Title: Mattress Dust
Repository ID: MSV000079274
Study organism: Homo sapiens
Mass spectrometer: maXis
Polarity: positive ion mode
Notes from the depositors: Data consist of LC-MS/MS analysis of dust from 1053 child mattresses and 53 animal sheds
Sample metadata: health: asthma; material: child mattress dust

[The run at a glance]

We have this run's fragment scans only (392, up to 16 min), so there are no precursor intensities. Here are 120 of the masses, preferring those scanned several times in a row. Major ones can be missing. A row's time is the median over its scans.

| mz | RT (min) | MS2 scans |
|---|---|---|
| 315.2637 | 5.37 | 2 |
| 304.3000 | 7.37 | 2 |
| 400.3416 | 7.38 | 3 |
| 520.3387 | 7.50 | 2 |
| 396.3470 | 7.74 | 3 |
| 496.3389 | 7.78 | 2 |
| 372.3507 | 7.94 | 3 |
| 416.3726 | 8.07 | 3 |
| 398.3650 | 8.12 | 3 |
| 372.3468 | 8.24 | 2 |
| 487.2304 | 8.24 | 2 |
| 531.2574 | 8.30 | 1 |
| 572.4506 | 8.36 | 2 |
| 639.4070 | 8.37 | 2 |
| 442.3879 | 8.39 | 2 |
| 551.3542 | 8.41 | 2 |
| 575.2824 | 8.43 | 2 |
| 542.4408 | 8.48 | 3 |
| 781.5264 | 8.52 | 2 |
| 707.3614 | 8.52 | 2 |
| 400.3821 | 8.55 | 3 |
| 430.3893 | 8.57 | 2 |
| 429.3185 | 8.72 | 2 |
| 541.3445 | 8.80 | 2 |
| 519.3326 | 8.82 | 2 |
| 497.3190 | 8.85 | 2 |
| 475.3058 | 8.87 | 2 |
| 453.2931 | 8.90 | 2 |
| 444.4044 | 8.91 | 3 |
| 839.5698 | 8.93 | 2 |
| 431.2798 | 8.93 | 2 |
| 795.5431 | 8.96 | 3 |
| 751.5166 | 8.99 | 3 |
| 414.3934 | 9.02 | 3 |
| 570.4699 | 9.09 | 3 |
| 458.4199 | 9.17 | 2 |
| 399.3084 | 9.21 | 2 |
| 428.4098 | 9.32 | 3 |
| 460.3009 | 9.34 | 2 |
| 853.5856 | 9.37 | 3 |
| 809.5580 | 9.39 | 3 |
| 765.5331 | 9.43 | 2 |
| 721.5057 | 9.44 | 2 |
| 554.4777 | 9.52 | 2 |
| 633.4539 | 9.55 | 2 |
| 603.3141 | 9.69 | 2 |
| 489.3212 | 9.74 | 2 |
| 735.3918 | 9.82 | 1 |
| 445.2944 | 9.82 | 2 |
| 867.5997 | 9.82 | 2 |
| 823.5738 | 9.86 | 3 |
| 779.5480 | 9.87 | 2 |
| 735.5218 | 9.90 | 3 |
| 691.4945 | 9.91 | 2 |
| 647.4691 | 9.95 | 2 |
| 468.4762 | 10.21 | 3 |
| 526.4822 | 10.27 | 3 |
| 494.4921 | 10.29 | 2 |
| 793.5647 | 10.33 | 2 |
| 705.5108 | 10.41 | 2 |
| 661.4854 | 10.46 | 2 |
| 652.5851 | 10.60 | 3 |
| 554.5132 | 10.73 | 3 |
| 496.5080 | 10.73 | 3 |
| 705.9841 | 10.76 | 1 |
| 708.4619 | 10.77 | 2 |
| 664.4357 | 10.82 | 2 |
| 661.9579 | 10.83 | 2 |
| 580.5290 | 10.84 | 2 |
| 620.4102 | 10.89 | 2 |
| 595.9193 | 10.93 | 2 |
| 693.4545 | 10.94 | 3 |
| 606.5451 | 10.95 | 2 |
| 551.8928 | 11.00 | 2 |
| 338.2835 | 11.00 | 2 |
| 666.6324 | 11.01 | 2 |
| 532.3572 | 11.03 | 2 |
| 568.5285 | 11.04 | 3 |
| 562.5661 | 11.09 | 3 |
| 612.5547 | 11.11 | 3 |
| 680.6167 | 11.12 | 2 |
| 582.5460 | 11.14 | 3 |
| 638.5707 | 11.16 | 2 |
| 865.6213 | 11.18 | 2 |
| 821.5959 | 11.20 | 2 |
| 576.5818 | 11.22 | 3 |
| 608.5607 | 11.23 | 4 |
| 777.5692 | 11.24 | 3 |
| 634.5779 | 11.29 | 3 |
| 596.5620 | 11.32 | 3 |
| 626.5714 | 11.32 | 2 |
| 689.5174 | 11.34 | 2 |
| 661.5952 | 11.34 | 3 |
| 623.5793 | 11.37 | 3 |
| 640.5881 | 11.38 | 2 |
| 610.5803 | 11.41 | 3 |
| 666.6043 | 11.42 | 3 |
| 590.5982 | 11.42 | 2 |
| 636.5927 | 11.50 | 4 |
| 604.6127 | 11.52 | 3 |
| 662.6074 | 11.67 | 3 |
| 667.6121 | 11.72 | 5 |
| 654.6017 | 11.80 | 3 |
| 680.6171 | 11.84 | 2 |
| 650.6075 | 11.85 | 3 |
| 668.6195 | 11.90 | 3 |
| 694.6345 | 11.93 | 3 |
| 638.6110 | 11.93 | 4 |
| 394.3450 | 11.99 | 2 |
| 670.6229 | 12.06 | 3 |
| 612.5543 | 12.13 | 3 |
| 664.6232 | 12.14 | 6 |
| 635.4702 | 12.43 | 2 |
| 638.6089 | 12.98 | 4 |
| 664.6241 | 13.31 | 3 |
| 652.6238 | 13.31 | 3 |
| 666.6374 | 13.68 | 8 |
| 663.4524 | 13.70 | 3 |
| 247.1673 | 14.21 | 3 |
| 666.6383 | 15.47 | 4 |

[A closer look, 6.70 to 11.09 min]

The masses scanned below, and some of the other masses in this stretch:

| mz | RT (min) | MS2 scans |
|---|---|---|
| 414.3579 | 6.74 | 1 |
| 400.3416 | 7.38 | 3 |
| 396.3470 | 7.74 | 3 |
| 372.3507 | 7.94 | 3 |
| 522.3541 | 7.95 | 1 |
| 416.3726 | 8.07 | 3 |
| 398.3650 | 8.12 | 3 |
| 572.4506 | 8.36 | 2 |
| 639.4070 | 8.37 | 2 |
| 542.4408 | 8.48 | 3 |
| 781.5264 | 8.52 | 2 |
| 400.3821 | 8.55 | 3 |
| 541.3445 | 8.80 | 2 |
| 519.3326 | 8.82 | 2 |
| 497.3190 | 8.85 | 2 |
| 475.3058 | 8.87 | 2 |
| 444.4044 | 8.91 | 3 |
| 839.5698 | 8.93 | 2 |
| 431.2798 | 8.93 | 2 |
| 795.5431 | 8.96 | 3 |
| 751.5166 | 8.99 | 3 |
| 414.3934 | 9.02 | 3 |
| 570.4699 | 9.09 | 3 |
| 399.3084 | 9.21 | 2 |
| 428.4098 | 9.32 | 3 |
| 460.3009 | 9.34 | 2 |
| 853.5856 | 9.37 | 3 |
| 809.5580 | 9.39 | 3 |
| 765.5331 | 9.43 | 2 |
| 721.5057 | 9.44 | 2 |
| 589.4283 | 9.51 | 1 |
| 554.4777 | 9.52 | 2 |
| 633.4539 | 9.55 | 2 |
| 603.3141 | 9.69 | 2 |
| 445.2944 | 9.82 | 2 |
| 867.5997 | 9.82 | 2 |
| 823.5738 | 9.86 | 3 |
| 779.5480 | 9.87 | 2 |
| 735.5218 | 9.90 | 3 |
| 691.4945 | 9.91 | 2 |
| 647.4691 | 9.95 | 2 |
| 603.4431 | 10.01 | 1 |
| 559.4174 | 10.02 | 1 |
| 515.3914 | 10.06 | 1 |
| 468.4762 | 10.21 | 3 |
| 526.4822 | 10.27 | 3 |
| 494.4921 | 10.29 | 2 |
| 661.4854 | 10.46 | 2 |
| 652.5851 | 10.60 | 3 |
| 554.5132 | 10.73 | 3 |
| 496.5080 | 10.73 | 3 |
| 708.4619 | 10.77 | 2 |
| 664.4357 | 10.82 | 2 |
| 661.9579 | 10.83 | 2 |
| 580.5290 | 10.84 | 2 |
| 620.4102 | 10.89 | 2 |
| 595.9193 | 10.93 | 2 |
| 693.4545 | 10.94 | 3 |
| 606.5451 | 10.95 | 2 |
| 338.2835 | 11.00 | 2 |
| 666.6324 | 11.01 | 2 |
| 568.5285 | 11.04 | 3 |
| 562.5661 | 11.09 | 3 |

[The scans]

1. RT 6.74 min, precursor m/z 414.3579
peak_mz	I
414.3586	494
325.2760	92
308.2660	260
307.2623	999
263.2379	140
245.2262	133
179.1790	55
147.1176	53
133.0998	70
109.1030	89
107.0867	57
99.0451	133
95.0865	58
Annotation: Ion formula probably C24H48NO4+. Much of the strong signal is not assigned to this ion.

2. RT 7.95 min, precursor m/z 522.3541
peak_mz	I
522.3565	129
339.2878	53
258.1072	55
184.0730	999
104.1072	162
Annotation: The ion is C26H53NO7P+. Estimated probability 1.00.
Peak formulas, by exact mass: 104.1072: C5H14NO+; 184.0730: C5H15NO4P+; 258.1072: C8H21NO6P+; 339.2878: C21H39O3+ loss of C5H14NO4P; 522.3565: C26H53NO7P+ precursor

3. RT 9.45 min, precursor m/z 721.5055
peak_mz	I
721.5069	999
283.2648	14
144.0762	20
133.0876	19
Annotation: C36H74NaO12+; most likely C36H74O12 as [M+Na]+. No structure assigned. Another ion of the same compound would help confirm this. Estimated probability 0.78.
Peak formulas, by exact mass: 133.0876: C6H13O3+; 283.2648: C18H35O2+; 721.5069: C36H74NaO12+ precursor

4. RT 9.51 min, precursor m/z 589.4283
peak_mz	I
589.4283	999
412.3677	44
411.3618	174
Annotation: C30H62NaO9+; most likely C30H62O9 as [M+Na]+. No structure assigned. Another ion of the same compound would help confirm this. Estimated probability 0.92.

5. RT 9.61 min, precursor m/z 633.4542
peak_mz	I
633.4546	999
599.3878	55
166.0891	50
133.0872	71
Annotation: The ion is C32H66NaO10+. Another ion of the same compound would help confirm this.

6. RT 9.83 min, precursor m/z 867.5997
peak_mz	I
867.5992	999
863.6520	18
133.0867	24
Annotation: [M+Na]+ of C43H88O15; a weak lead is CCCCCCCCCCCCCCCOCCOCCOCCOCCOCCOCCOCCOCCOCCOCCOCCOCCOCCOCCO or something close to it. This scan alone may not settle the call. Estimated probability 0.52.
Peak formulas, by exact mass: 133.0867: C6H13O3+; 867.5992: C43H88NaO15+ precursor

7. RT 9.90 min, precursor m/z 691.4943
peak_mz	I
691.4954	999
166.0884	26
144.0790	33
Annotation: C35H72NaO11+; most likely C35H72O11 as [M+Na]+. No structure assigned. This scan alone may not settle the call. Estimated probability 0.75.
Chance of each structure for C35H72O11 [M+Na]+: CCCCCCCCCCCCCCCOCCOCCOCCOCCOCCOCCOCCOCCOCCOCCO 32%; CCCCCCCCCCCCCOCCOCCOCCOCCOCCOCCOCCOCCOCCOCCOCC 6%; CCCCCCCCCCCCOCC(C)OCC(C)OCC(C)OCCOCCOCCOCCOCCOCCOCCO 3%; other 59%

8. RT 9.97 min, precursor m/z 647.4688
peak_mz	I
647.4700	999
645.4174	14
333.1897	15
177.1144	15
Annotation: Ion formula probably C33H68NaO10+. This scan alone may not settle the call.

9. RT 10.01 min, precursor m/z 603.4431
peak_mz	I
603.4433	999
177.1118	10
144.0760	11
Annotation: Ion formula probably C31H64NaO9+. This scan alone may not settle the call.

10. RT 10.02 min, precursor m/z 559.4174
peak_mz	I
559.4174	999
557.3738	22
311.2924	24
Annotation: Ion formula probably C29H60NaO8+. This scan alone may not settle the call. Estimated probability 0.72.
Chance of each structure for C29H60O8 [M+Na]+: CCCCCCCCCCCCCOCCOCCOCCOCCOCCOCCOCCOCC 23%; CCCCCCCCCCCCCCCOCCOCCOCCOCCOCCOCCOCCO 9%; other 68%

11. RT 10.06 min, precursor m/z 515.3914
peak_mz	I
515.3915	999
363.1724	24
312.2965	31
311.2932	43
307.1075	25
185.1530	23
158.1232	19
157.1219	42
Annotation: C27H56NaO7+; most likely C27H56O7 as [M+Na]+. No structure assigned. Another ion of the same compound would help confirm this. Estimated probability 0.71.
Peak formulas, by exact mass: 157.1219: C9H17O2+; 185.1530: C11H21O2+; 515.3915: C27H56NaO7+ precursor

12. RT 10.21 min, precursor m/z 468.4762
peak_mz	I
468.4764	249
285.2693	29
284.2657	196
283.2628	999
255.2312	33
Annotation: C30H62NO2+; most likely C30H62NO2 as [M]+. No structure assigned. Estimated probability 0.83.
Peak formulas, by exact mass: 283.2628: C18H35O2+ loss of C12H27N; 468.4764: C30H62NO2+ precursor
Chance of each structure for C30H62NO2 [M]+: CCCCCCCCCCCCCCCC(=O)OCC[N+](C)(C)CCCCCCCCCC (in silico) 12%; tributyl(2-hexadecanoyloxyethyl)azanium, CCCCCCCCCCCCCCCC(=O)OCC[N+](CCCC)(CCCC)CCCC 11%; other 77%

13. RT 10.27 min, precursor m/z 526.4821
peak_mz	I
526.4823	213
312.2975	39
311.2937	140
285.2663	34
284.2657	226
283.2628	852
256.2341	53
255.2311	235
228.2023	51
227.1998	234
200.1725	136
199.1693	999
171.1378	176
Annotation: Ion formula probably C32H64NO4+. Estimated probability 0.79.
Peak formulas, by exact mass: 171.1378: C10H19O2+; 199.1693: C12H23O2+; 227.1998: C14H27O2+; 255.2311: C16H31O2+; 283.2628: C18H35O2+; 526.4823: C32H64NO4+ precursor

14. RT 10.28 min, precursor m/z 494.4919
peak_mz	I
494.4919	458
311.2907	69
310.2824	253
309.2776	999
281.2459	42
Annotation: C32H64NO2+; most likely C32H64NO2 as [M]+. No structure assigned. Estimated probability 0.84.
Peak formulas, by exact mass: 281.2459: C18H33O2+; 309.2776: C20H37O2+ loss of C12H27N; 494.4919: C32H64NO2+ precursor
Chance of each structure for C32H64NO2 [M]+: CCCCCCCCC=CCCCCCCCC(=O)OCC[N+](C)(C)CCCCCCCCCC (in silico) 14%; other 86%

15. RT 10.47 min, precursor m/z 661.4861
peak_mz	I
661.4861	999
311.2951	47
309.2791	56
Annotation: [M+Na]+ of C34H70O10; a weak lead is CCCCCCCCCCCCCCCCOCCOCCOCCOCCOCCOCCOCCOCCOCCO or something close to it. Another ion of the same compound would help confirm this. Estimated probability 0.51.

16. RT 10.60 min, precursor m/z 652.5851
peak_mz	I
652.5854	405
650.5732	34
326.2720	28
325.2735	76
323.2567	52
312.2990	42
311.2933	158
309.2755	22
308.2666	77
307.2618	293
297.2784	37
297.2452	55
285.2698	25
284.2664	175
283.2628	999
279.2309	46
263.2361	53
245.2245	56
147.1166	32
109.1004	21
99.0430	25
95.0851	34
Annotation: C40H78NO5+; most likely C40H74O5 as [M+NH4]+. No structure assigned. Estimated probability 0.74.
Peak formulas, by exact mass: 245.2245: C18H29+; 263.2361: C18H31O+; 279.2309: C18H31O2+; 283.2628: C18H35O2+; 307.2618: C20H35O2+; 323.2567: C20H35O3+; 325.2735: C20H37O3+; 652.5854: C40H78NO5+ precursor
Chance of each structure for C40H74O5 [M+NH4]+: CCCCCC=CCC=CCCCCCCCC(=O)OCCOCCOC(=O)CCCCCCCCCCCCCCCCC (in silico) 16%; other 84%

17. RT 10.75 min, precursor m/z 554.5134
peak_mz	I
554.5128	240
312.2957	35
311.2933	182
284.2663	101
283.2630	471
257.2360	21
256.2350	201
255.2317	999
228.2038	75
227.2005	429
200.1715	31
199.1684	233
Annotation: [M+NH4]+ of C34H64O4; a weak lead is FAHFA 34:1, CCCCCCC=CCCCCCCCC(=O)OC(CCCCCCCCC)CCCCCCCC(=O)O or something close to it. Estimated probability 0.58.
Peak formulas, by exact mass: 199.1684: C12H23O2+; 227.2005: C14H27O2+; 255.2317: C16H31O2+; 283.2630: C18H35O2+; 554.5128: C34H68NO4+ precursor

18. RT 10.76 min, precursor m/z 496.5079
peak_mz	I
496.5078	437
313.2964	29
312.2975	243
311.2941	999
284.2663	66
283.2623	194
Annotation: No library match. Formula candidates: C32H66NO2+ 0.73. If right, neutral C32H65NO2, [M+H]+.

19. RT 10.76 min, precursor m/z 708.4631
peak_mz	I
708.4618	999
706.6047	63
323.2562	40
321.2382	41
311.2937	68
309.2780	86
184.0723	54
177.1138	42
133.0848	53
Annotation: Formula only (level 4): ion C39H67NO8P+; adduct uncertain.
Peak formulas, by exact mass: 184.0723: C5H15NO4P+; 309.2780: C20H37O2+; 323.2562: C20H35O3+; 708.4618: C39H67NO8P+ precursor

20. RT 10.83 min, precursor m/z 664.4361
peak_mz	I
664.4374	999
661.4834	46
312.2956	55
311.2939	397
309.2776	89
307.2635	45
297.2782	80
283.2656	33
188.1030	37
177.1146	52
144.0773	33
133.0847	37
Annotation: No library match. Formula candidates: C44H58NO4+ 0.16.

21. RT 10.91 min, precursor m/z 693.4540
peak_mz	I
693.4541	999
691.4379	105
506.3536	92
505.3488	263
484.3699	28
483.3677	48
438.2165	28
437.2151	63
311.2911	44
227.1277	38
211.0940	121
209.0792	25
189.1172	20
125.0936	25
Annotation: Ion formula probably C37H66NaO10+.
Peak formulas, by exact mass: 125.0936: C6H14NaO+; 437.2151: C21H34NaO8+; 693.4541: C37H66NaO10+ precursor

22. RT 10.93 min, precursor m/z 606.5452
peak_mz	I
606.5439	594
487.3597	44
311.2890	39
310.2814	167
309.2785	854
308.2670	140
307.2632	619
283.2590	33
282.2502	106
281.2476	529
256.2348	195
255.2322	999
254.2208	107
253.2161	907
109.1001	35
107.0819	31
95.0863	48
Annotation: Ion formula probably C38H72NO4+. Estimated probability 0.81.
Peak formulas, by exact mass: 95.0863: C7H11+; 253.2161: C16H29O2+; 255.2322: C16H31O2+; 281.2476: C18H33O2+; 307.2632: C20H35O2+; 309.2785: C20H37O2+; 606.5439: C38H72NO4+ precursor
Chance of each structure for C38H72NO4 [M]+: CCCCCC=CCC=CCCCCCCCC(=O)OCC[N+](C)(C)CCOC(=O)CCCCCCCCCCCCC (in silico) 21%; other 79%

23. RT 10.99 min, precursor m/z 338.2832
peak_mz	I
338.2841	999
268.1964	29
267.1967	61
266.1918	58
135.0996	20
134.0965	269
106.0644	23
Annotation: Likely CC(C)(C)CC(C)(C)c1ccc(Nc2ccc(C(C)(C)C)cc2)cc1 (C24H35N, [M+H]+). Estimated probability 0.75.
Peak formulas, by exact mass: 106.0644: C7H8N+; 134.0965: C9H12N+; 266.1918: C19H24N+ (*C(C)(C)c1ccc(Nc2ccc(C(C)(C)C)cc2)cc1); 338.2841: C24H36N+ precursor
Chance of each structure for C24H35N [M+H]+: CC(C)(C)CC(C)(C)c1ccc(Nc2ccc(C(C)(C)C)cc2)cc1 75%; other 25%

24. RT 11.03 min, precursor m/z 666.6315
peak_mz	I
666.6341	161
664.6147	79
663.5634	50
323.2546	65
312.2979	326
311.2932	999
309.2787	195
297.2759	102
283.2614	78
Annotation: Ion formula probably C42H84NO4+. Estimated probability 0.64.
Peak formulas, by exact mass: 283.2614: C18H35O2+; 297.2759: C19H37O2+; 309.2787: C20H37O2+; 323.2546: C20H35O3+; 666.6341: C42H84NO4+ precursor

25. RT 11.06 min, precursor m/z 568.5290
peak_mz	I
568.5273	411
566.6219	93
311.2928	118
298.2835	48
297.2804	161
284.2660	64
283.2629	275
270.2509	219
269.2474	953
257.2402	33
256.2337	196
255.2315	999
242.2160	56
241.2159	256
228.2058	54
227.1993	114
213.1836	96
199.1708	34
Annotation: Ion formula probably C35H70NO4+. Estimated probability 0.65.
Peak formulas, by exact mass: 213.1836: C13H25O2+; 227.1993: C14H27O2+; 241.2159: C15H29O2+; 255.2315: C16H31O2+; 269.2474: C17H33O2+; 283.2629: C18H35O2+; 297.2804: C19H37O2+; 568.5273: C35H70NO4+ precursor

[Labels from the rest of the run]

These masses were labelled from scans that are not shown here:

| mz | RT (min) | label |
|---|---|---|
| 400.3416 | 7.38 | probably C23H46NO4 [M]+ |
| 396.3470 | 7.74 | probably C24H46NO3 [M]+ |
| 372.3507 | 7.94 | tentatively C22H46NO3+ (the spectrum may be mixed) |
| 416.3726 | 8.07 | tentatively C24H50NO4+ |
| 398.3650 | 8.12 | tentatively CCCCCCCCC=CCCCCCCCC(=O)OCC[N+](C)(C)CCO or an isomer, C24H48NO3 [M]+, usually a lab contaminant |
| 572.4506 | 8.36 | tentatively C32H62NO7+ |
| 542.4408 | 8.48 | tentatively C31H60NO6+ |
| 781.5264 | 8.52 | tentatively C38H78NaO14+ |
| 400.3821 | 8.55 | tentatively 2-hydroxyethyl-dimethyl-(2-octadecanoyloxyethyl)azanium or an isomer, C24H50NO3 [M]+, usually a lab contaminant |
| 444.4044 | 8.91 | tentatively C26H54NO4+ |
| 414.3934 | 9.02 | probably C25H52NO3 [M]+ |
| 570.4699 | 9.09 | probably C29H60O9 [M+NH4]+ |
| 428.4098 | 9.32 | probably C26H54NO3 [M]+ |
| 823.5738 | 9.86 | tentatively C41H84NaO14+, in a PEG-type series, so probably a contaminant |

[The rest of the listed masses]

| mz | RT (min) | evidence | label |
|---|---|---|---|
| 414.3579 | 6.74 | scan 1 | tentatively C24H48NO4+ (the spectrum may be mixed) |
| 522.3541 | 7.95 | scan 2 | C26H53NO7P+ |
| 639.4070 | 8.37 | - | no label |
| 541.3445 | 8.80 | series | probably a PEG-type polymer or detergent, in a series 44.026 Da apart in neutral mass |
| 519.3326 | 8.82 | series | probably a PEG-type polymer or detergent, in a series 44.026 Da apart in neutral mass |
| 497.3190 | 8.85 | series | probably a PEG-type polymer or detergent, in a series 44.026 Da apart in neutral mass |
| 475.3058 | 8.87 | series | probably a PEG-type polymer or detergent, in a series 44.026 Da apart in neutral mass |
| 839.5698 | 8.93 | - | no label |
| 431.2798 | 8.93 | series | probably a PEG-type polymer or detergent, in a series 44.026 Da apart in neutral mass |
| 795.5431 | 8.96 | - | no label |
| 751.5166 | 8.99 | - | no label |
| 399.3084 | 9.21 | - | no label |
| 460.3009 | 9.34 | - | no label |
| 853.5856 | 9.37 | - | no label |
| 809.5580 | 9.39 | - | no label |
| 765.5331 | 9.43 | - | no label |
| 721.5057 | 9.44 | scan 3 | probably C36H74O12 [M+Na]+ |
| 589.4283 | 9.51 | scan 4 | probably C30H62O9 [M+Na]+ |
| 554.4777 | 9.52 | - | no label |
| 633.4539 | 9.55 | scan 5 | probably C32H66NaO10+ |
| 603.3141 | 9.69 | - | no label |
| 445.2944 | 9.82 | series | probably a PEG-type polymer or detergent, in a series 44.026 Da apart in neutral mass |
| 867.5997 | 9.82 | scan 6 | tentatively CCCCCCCCCCCCCCCOCCOCCOCCOCCOCCOCCOCCOCCOCCOCCOCCOCCOCCOCCO or an isomer, C43H88O15 [M+Na]+, usually a lab contaminant |
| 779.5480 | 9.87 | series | probably a PEG-type polymer or detergent, in a series 44.026 Da apart in neutral mass |
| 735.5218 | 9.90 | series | probably a PEG-type polymer or detergent, in a series 44.026 Da apart in neutral mass |
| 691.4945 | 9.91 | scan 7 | probably C35H72O11 [M+Na]+, in a PEG-type series, so probably a contaminant |
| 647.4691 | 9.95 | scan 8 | tentatively C33H68NaO10+, in a PEG-type series, so probably a contaminant |
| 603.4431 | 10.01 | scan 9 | tentatively C31H64NaO9+, in a PEG-type series, so probably a contaminant |
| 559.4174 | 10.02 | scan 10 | tentatively C29H60NaO8+, in a PEG-type series, so probably a contaminant |
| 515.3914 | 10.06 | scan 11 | probably C27H56O7 [M+Na]+, in a PEG-type series, so probably a contaminant |
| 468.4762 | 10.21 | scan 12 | probably C30H62NO2 [M]+ |
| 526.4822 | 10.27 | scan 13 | tentatively C32H64NO4+ |
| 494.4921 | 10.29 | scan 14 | probably C32H64NO2 [M]+ |
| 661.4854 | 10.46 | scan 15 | tentatively CCCCCCCCCCCCCCCCOCCOCCOCCOCCOCCOCCOCCOCCOCCO or an isomer, C34H70O10 [M+Na]+, usually a lab contaminant |
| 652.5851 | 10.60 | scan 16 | probably C40H74O5 [M+NH4]+ |
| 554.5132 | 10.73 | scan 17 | tentatively FAHFA 34:1 or an isomer, C34H64O4 [M+NH4]+ |
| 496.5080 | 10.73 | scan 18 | no label |
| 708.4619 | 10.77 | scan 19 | C39H67NO8P+, in a PEG-type series, so probably a contaminant |
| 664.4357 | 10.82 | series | probably a PEG-type polymer or detergent, in a series 44.026 Da apart in neutral mass |
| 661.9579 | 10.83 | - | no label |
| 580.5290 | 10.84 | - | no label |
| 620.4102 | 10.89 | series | probably a PEG-type polymer or detergent, in a series 44.026 Da apart in neutral mass |
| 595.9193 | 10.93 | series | probably a PEG-type polymer or detergent, in a series 44.026 Da apart in neutral mass |
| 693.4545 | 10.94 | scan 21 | tentatively C37H66NaO10+ |
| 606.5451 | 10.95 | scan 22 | tentatively C38H72NO4+ |
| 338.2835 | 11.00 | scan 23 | likely CC(C)(C)CC(C)(C)c1ccc(Nc2ccc(C(C)(C)C)cc2)cc1, C24H35N [M+H]+, usually a lab contaminant |
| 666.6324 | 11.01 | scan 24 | tentatively C42H84NO4+ |
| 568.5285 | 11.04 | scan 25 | tentatively C35H70NO4+ |
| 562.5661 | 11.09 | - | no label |